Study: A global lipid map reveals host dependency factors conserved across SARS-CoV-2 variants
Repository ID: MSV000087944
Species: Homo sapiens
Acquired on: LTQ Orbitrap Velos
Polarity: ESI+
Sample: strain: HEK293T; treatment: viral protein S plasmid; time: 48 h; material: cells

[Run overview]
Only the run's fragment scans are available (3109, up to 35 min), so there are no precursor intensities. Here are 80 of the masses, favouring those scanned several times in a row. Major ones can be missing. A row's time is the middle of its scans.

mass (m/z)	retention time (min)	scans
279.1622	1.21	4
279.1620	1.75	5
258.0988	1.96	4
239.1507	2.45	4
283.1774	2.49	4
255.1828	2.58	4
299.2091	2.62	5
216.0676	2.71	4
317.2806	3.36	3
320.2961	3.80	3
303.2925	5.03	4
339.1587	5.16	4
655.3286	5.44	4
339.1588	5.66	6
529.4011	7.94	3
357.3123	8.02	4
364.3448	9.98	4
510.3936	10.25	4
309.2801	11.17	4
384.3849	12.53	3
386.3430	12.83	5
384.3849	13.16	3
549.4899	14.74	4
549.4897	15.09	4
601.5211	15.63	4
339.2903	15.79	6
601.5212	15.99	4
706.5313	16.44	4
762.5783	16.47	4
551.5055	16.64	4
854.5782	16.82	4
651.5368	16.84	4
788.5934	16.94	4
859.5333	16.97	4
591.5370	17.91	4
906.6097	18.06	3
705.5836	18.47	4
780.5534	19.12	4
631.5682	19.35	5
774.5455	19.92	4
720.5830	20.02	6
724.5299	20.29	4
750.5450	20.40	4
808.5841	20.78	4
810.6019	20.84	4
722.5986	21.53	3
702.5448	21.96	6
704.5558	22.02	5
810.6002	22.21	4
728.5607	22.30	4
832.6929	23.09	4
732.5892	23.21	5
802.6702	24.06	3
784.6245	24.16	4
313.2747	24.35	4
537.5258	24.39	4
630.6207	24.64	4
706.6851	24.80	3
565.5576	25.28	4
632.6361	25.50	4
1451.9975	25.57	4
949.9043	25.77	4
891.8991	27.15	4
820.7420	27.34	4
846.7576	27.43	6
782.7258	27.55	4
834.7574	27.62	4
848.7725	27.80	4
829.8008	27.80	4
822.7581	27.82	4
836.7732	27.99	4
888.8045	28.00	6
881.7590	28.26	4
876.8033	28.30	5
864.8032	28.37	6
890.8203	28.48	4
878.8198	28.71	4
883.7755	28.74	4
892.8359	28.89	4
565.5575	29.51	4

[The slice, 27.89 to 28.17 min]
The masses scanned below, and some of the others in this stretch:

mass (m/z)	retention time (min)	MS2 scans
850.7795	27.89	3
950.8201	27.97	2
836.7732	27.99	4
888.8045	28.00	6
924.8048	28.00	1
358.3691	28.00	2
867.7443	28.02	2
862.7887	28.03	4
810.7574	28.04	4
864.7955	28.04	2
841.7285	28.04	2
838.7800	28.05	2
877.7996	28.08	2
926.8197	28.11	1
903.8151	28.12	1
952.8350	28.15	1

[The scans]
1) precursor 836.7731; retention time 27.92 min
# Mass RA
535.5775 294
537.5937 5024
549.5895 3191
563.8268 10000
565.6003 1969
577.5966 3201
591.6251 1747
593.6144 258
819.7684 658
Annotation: Best ion formula, uncertain: C52H102NO6+.

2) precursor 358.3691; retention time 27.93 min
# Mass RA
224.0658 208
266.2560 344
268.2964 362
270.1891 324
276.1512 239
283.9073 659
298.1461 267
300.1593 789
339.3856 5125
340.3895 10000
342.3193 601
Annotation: Composition C22H48NO2+; not identified further. A better scan would help confirm this. Much of the strong signal is not assigned to this ion.

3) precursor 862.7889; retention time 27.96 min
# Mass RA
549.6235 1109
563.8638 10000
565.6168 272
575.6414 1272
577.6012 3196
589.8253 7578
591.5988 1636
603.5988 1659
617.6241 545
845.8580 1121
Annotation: Best ion formula, uncertain: C54H104NO6+. A better scan would help confirm this. Much of the strong signal is not assigned to this ion.

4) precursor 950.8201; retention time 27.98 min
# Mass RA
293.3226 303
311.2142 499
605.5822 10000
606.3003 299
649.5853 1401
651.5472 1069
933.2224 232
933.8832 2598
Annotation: Composition C61H108NO6+; not identified further.

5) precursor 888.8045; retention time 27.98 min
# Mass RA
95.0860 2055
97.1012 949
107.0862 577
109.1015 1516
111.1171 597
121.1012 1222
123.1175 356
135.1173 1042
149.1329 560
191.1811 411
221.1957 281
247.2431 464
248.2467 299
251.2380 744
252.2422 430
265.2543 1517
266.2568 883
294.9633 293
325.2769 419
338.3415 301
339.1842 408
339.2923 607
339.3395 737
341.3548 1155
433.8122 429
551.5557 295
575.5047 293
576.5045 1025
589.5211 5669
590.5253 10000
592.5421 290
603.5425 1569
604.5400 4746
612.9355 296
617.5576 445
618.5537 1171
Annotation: Composition C56H106NO6+; not identified further.

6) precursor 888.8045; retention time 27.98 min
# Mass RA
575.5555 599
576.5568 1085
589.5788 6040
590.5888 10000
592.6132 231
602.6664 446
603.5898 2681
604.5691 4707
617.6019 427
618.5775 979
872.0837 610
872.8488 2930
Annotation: Best ion formula, uncertain: C56H106NO6+.
Assigned peaks:
590.5888 = C39H76NO2+
604.5691 = C39H74NO3+

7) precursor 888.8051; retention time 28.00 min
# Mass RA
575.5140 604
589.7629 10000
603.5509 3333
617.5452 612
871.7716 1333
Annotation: Composition C56H106NO6+; not identified further. A better scan would help confirm this.

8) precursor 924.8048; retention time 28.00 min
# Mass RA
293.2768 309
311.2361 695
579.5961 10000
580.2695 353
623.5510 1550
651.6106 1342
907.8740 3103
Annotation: Best ion formula, uncertain: C59H106NO6+.
Assigned peaks:
651.6106 = C45H79O2+

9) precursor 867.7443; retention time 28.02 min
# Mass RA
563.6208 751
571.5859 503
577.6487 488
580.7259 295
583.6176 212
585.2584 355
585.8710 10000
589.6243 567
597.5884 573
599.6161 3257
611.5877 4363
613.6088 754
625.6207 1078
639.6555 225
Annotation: Composition C54H100NaO6+; not identified further. A better scan would help confirm this. Much of the strong signal is not assigned to this ion.

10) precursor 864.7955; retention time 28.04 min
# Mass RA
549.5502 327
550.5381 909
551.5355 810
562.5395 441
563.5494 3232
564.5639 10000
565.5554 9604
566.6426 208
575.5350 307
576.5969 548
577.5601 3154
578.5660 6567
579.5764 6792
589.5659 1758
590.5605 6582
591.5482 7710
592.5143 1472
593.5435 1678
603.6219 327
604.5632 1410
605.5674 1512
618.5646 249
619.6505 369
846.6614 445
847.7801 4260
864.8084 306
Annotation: Best ion formula, uncertain: C54H104NO6+. The selected precursor is its M+2 isotope peak.

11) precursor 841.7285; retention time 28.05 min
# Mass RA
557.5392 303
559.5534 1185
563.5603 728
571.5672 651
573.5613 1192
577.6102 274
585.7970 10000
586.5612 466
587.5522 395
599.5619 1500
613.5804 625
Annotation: Composition C52H98NaO6+; not identified further. A better scan would help confirm this. Much of the strong signal is not assigned to this ion.

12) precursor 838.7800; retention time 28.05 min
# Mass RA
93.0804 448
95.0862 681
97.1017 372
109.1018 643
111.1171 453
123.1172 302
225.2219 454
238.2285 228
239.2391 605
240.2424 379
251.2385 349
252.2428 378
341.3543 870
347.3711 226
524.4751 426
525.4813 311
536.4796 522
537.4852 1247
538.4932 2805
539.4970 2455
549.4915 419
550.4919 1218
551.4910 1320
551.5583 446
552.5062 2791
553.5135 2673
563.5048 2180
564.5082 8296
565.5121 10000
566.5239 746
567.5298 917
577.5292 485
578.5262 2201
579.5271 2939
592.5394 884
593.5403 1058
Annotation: Best ion formula, uncertain: C52H102NO6+. The selected precursor is its M+2 isotope peak.

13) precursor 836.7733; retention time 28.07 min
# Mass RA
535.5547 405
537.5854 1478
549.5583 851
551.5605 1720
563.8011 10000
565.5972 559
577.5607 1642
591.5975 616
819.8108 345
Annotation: Best ion formula, uncertain: C52H102NO6+. Much of the strong signal is not assigned to this ion.

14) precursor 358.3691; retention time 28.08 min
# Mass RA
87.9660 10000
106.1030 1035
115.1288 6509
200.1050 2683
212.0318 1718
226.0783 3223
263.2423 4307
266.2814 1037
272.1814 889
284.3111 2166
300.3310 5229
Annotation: Best ion formula, uncertain: C22H48NO2+. Much of the strong signal is not assigned to this ion.

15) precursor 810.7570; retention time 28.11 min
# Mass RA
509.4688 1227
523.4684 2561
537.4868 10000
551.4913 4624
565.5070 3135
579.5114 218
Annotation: Composition C50H100NO6+; not identified further.

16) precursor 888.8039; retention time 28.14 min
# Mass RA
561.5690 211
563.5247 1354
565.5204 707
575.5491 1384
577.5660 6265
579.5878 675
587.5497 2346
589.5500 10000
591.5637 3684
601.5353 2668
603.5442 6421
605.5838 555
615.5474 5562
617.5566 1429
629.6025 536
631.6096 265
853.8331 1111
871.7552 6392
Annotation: Composition C56H106NO6+; not identified further.

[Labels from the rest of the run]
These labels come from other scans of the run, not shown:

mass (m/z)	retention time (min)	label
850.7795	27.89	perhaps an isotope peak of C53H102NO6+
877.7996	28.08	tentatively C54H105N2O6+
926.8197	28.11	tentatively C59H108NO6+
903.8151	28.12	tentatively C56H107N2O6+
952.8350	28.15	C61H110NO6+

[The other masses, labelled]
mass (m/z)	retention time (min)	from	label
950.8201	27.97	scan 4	probably C61H108NO6+
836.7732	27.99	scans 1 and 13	tentatively C52H102NO6+
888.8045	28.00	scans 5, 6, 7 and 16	probably C56H106NO6+
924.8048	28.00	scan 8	tentatively C59H106NO6+
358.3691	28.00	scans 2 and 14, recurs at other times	probably C22H48NO2+ (the spectrum may be mixed) (perhaps background, or a peak's tail)
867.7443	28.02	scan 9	probably C54H100NaO6+ (the spectrum may be mixed)
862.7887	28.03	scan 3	tentatively C54H104NO6+ (the spectrum may be mixed)
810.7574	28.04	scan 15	probably C50H100NO6+
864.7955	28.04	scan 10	perhaps an isotope peak of C54H104NO6+
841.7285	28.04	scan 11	probably C52H98NaO6+ (the spectrum may be mixed)
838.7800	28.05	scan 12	perhaps an isotope peak of C52H102NO6+